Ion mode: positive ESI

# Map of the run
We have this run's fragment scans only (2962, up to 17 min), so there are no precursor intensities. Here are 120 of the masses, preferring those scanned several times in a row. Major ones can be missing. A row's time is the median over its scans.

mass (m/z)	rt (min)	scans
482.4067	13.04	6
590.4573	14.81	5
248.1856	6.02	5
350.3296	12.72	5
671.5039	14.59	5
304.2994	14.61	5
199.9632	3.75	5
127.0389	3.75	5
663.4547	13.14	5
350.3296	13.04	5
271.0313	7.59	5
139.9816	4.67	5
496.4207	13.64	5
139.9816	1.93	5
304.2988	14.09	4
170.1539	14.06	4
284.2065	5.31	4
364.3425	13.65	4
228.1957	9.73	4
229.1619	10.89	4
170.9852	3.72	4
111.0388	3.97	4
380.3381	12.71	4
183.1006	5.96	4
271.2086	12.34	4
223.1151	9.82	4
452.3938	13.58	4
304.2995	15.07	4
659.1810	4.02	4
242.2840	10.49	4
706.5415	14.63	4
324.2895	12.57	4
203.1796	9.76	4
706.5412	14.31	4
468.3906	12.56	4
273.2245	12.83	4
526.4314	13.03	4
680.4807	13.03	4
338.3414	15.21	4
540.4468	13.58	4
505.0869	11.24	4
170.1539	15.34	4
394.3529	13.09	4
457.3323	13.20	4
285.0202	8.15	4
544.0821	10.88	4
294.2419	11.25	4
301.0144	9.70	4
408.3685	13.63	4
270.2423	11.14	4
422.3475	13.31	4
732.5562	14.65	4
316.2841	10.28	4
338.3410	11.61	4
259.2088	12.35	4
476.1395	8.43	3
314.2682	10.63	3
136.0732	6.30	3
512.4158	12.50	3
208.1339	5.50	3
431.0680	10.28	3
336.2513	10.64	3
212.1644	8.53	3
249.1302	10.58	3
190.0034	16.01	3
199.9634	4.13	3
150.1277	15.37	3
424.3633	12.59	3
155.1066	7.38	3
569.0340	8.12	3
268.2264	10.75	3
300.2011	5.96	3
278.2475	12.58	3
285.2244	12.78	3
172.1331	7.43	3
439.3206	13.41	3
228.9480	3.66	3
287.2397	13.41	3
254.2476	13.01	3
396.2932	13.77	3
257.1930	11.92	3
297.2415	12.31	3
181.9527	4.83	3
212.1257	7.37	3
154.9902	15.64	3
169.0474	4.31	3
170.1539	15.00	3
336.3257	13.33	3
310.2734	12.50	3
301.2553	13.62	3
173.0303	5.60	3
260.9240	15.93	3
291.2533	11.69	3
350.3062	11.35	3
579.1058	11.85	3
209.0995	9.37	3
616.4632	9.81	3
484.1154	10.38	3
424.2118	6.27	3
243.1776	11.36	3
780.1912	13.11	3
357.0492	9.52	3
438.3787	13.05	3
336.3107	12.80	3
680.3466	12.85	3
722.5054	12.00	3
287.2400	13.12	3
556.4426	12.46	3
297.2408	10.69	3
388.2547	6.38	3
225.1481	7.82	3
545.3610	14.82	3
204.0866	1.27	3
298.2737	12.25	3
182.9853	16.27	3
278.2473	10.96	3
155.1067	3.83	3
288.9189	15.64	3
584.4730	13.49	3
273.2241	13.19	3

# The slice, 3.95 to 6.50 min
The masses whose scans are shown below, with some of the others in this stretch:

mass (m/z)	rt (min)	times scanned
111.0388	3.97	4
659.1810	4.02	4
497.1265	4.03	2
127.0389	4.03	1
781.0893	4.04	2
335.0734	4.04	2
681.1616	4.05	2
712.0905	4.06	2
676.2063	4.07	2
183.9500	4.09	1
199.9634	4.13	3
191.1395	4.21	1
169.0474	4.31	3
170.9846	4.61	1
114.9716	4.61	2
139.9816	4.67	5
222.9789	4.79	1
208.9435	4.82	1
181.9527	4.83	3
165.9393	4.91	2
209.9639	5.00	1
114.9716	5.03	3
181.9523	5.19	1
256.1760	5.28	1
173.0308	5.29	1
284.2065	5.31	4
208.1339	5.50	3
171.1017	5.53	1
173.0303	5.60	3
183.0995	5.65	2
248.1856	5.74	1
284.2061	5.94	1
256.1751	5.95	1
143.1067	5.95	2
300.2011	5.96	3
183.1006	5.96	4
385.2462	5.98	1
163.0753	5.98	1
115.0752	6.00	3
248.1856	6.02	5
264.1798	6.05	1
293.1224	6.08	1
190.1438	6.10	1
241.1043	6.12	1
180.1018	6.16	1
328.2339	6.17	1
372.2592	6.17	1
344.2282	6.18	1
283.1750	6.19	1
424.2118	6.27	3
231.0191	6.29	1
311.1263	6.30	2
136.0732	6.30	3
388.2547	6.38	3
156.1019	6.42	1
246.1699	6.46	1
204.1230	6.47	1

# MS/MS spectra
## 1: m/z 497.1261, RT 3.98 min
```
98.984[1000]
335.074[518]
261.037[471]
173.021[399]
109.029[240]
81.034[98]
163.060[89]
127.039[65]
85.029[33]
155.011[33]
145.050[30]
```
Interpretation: Peaks explained: 335.074 C9H20O11P+, 98.984 H4O4P+. Likely formula C15H29O16P ([M+H]+, ion C15H30O16P+).
Structure candidates for C15H29O16P [M+H]+, most likely first:
  O=P(O)(OCC(O)CO)OC1C(O)C(O)C(O)C(O)C1OC1OC(CO)C(O)C(O)C1O (in silico) (0.10)
  O=P(O)(OCC(CO)OC1OC(CO)C(O)C(O)C1O)OC1C(O)C(O)C(O)C(O)C1O (in silico) (0.03)
  none of these (0.87)

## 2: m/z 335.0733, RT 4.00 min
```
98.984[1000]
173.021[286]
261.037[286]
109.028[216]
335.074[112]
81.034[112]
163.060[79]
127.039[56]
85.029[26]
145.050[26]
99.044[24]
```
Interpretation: Peaks explained: 173.021 C3H10O6P+, 98.984 H4O4P+. Likely formula C9H19O11P ([M+H]+, ion C9H20O11P+). Class: Glycerophospholipids.
Structure candidates for C9H19O11P [M+H]+, most likely first:
  Glycerylphosphoinositol, O=P(O)(OCC(O)CO)OC1C(O)C(O)C(O)C(O)C1O (0.39)
  O=P(O)(OCC(O)CO)OC1OC(CO)C(O)C(O)C1O (0.04)
  O=P(O)(OC(CO)CO)OC1C(O)C(O)C(O)C(O)C1O (in silico) (0.03)
  none of these (0.54)

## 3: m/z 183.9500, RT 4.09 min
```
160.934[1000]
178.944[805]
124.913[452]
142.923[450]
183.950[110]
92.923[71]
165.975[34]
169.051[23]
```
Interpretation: Reads as inorganic or metal-containing ion.

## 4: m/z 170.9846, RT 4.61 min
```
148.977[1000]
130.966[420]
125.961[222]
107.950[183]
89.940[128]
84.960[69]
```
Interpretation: Reads as inorganic or metal-containing ion.

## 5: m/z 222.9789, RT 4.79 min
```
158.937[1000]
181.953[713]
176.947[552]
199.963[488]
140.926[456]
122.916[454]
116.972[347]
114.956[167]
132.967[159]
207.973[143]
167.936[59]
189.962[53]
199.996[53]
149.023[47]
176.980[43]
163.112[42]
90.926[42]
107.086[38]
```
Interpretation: Reads as inorganic or metal-containing ion.

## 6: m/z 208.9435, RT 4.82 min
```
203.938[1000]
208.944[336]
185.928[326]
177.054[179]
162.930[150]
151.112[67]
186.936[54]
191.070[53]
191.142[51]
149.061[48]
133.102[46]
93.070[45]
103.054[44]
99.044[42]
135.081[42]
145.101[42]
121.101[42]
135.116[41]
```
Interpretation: Reads as inorganic or metal-containing ion. A better scan would help confirm this.

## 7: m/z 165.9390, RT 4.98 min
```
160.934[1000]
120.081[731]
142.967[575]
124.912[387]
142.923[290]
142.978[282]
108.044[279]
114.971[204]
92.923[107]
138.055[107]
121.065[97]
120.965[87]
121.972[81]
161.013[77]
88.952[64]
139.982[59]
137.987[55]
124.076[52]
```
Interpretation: Reads as inorganic or metal-containing ion.

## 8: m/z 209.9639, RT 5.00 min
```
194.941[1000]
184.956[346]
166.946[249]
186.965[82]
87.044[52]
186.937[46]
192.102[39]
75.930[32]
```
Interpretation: Reads as inorganic or metal-containing ion.

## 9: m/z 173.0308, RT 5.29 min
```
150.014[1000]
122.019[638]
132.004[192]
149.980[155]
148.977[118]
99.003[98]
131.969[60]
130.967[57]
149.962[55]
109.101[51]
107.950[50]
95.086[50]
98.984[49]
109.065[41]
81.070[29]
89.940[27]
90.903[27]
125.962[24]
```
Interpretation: No confident formula. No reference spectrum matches.

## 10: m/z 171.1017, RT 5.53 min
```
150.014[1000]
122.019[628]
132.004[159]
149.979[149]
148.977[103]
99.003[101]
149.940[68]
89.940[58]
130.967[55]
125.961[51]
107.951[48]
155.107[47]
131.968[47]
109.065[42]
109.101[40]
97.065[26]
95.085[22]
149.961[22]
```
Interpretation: The ion is C9H15O3+. A better scan would help confirm this. Much of the strong signal is not assigned to this ion.

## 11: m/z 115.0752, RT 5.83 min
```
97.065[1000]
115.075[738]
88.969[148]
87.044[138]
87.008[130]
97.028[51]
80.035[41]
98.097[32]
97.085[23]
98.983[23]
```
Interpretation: Mass differences fit H2O to 97.065, C2H4 to 87.044. Likely formula C6H10O2 ([M+H]+, ion C6H11O2+). A better scan would help confirm this.
Structure candidates for C6H10O2 [M+H]+, most likely first:
  Caprolactone, O=C1CCCCCO1 (0.15)
  3-hexenoic acid, CCC=CCC(=O)O (0.06)
  Cyclopentanecarboxylic acid, O=C(O)C1CCCC1 (0.04)
  5-Hexanolide, CC1CCCC(=O)O1 (0.03)
  none of these (0.72)

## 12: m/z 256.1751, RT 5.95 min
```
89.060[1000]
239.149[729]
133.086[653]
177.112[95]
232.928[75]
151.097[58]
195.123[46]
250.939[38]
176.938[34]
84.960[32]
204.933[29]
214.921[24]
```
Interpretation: Assigned ions: 239.149 C10H23O6+, 89.060 C4H9O2+. pentaethylene glycol, OCCOCCOCCOCCOCCO; C10H22O6, [M+NH4]+. No standard was run. Class: Organooxygen compounds.
Structure candidates for C10H22O6 [M+NH4]+, most likely first:
  pentaethylene glycol, OCCOCCOCCOCCOCCO (0.91)
  none of these (0.09)

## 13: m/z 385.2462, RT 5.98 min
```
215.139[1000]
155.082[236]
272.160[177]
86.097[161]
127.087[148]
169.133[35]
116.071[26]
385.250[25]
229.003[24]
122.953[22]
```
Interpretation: Peaks explained: 272.160 C12H22N3O4+, 215.139 C10H19N2O3+, 155.082 C7H11N2O2+, 86.097 C5H12N+. Likely formula C18H32N4O5 ([M+H]+, ion C18H33N4O5+). Class: Polypeptides.
Structure candidates for C18H32N4O5 [M+H]+, most likely first:
  CCC(C)C(N)C(=O)NCC(=O)N1CCCC1C(=O)NC(C(=O)O)C(C)C (in silico) (0.11)
  CC(C)CC(N)C(=O)NCC(=O)N1CCCC1C(=O)NC(C(=O)O)C(C)C (in silico) (0.11)
  none of these (0.78)

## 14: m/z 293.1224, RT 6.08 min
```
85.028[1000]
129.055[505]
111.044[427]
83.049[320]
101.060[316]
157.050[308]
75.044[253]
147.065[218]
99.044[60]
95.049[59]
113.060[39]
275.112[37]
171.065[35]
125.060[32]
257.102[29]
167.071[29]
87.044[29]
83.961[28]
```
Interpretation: Peaks explained: 157.050 C7H9O4+, 129.055 C6H9O3+, 111.044 C6H7O2+, 101.060 C5H9O2+, 85.028 C4H5O2+, 83.049 C5H7O+. Best ion formula, uncertain: C12H21O8+.

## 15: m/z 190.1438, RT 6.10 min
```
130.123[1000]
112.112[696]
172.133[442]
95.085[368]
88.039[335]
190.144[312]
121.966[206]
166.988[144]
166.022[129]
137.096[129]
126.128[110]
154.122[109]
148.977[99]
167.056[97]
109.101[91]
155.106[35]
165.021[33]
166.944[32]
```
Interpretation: Fragment formulas: 172.133 C9H18NO2+, 130.123 C7H16NO+, 112.112 C7H14N+. Likely formula C9H19NO3 ([M+H]+, ion C9H20NO3+).
Structure candidates for C9H19NO3 [M+H]+, most likely first:
  CCCCCC(O)C(N)CC(=O)O (in silico) (0.19)
  CCCCC(O)CC(N)CC(=O)O (in silico) (0.03)
  none of these (0.78)

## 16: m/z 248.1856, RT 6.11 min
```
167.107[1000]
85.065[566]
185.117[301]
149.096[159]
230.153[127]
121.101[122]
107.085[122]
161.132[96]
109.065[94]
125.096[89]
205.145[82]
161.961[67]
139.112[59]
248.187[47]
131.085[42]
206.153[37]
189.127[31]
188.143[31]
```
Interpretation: Fragments: 185.117 C10H17O3+, 167.107 C10H15O2+, 85.065 C5H9O+. Likely formula C12H22O4 ([M+NH4]+, ion C12H26NO4+).

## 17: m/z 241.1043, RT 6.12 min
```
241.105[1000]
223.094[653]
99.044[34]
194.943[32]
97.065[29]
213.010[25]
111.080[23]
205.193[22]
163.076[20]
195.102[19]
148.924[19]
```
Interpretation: Fragment formulas: 223.094 C10H16NaO4+, 99.044 C5H7O2+. Likely formula C10H18O5 ([M+Na]+, ion C10H18NaO5+).

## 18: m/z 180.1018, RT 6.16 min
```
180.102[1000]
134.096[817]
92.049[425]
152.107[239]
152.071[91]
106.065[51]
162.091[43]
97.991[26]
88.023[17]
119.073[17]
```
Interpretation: The precursor loses CO (carbon monoxide) to 152.107, CH2O2 (formic acid (or H2O + CO)) to 134.096, C3H6O2 (methyl acetate or propionic acid) to 106.065. Level 3: C10H13NO2 | [M+H]+ | fusaric acid or isomer | CCCCc1ccc(C(=O)O)nc1

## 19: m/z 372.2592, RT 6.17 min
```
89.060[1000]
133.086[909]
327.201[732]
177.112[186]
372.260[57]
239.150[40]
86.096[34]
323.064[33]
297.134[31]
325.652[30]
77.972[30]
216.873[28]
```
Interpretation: Fragments: 327.201 C14H31O8+, 177.112 C8H17O4+, 133.086 C6H13O3+, 89.060 C4H9O2+. Likely formula C16H34O8 ([M+NH4]+, ion C16H38NO8+).
Structure candidates for C16H34O8 [M+NH4]+, most likely first:
  CCOCCOCCOCCOCCOCCOCCOCCO (0.20)
  none of these (0.80)

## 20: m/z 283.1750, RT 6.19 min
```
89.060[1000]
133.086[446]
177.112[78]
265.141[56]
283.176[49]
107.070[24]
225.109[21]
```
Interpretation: Fragments: 177.112 C8H17O4+, 133.086 C6H13O3+, 89.060 C4H9O2+. Level 2: Hexaethylene glycol | C12H26O7 | [M+H]+ | C(COCCOCCOCCO)OCCOCCO A positional isomer or stereoisomer could give the same spectrum.

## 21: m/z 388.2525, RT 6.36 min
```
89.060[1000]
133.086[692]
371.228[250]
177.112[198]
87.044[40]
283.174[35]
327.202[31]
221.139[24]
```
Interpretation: Assigned ions: 133.086 C6H13O3+, 89.060 C4H9O2+. Octaethylene glycol, OCCOCCOCCOCCOCCOCCOCCOCCO; C16H34O9, [M+NH4]+. No standard was run. Class: Organooxygen compounds.
Structure candidates for C16H34O9 [M+NH4]+, most likely first:
  Octaethylene glycol, OCCOCCOCCOCCOCCOCCOCCOCCO (0.91)
  none of these (0.09)

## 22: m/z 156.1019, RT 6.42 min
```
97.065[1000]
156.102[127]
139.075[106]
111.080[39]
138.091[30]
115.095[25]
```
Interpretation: Fragments: 139.075 C8H11O2+, 97.065 C6H9O+. The ion is C8H14NO2+.

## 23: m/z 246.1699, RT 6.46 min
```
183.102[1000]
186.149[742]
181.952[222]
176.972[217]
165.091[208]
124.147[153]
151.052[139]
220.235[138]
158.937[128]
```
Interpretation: Fragments: 186.149 C10H20NO2+, 183.102 C10H15O3+, 165.091 C10H13O2+. The ion is C12H24NO4+.

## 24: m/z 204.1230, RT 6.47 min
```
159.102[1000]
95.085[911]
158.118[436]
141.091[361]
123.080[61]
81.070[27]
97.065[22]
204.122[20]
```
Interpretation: Assigned ions: 159.102 C8H15O3+, 95.085 C7H11+. The ion is C9H18NO4+.

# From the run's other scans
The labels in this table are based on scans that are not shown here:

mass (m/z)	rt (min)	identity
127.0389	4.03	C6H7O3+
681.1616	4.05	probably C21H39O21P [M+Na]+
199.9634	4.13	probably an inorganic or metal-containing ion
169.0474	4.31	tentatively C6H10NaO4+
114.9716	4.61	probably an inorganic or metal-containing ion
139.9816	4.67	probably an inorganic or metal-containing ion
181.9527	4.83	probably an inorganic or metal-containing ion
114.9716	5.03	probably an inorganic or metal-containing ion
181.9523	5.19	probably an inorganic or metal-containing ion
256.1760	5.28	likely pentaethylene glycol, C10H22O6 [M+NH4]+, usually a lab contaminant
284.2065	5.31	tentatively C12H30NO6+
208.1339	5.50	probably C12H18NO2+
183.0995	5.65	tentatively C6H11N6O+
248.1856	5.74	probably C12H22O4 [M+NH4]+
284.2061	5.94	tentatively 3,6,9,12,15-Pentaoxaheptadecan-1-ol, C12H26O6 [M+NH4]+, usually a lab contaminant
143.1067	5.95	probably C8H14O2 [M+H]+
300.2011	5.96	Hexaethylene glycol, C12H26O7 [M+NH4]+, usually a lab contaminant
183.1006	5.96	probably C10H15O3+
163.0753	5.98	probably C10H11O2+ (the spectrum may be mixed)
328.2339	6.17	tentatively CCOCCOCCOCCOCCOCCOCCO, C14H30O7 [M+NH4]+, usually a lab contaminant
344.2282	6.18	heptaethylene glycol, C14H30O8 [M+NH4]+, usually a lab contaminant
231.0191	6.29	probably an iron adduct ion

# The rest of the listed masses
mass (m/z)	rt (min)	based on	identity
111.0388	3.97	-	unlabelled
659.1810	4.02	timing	probably [M+H]+ of the molecule that gives 681.1616 (C21H39O21P)
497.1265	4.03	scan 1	probably C15H29O16P [M+H]+
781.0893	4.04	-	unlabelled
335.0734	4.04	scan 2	probably C9H19O11P [M+H]+
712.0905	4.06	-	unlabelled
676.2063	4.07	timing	probably [M+NH4]+ of the molecule that gives 681.1616 (C21H39O21P)
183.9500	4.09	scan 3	probably an inorganic or metal-containing ion
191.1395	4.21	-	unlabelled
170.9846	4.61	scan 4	probably an inorganic or metal-containing ion
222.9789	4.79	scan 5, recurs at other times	probably an inorganic or metal-containing ion (perhaps background, or a peak's tail)
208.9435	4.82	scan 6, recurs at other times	probably an inorganic or metal-containing ion (perhaps background, or a peak's tail)
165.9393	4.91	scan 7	probably an inorganic or metal-containing ion
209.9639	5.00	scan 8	probably an inorganic or metal-containing ion
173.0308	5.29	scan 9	unlabelled
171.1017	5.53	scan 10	probably C9H15O3+ (the spectrum may be mixed)
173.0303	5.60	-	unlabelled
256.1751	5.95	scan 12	pentaethylene glycol, C10H22O6 [M+NH4]+, usually a lab contaminant
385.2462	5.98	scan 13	probably C18H32N4O5 [M+H]+
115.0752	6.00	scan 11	probably C6H10O2 [M+H]+
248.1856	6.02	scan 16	probably C12H22O4 [M+NH4]+
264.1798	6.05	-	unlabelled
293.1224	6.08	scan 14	tentatively C12H21O8+
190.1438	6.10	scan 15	probably C9H19NO3 [M+H]+
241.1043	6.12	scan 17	probably C10H18O5 [M+Na]+
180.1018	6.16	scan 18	tentatively fusaric acid or an isomer, C10H13NO2 [M+H]+
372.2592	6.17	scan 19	probably C16H34O8 [M+NH4]+
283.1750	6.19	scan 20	putatively Hexaethylene glycol, C12H26O7 [M+H]+, usually a lab contaminant
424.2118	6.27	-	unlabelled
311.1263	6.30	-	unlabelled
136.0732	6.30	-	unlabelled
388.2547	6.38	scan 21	Octaethylene glycol, C16H34O9 [M+NH4]+, usually a lab contaminant
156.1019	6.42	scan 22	C8H14NO2+
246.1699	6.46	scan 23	C12H24NO4+
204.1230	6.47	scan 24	C9H18NO4+

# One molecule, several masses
- At 4.05 min, 3 masses probably come from one molecule, C21H39O21P: 681.1616 [M+Na]+, 659.1810 [M+H]+ and 676.2063 [M+NH4]+.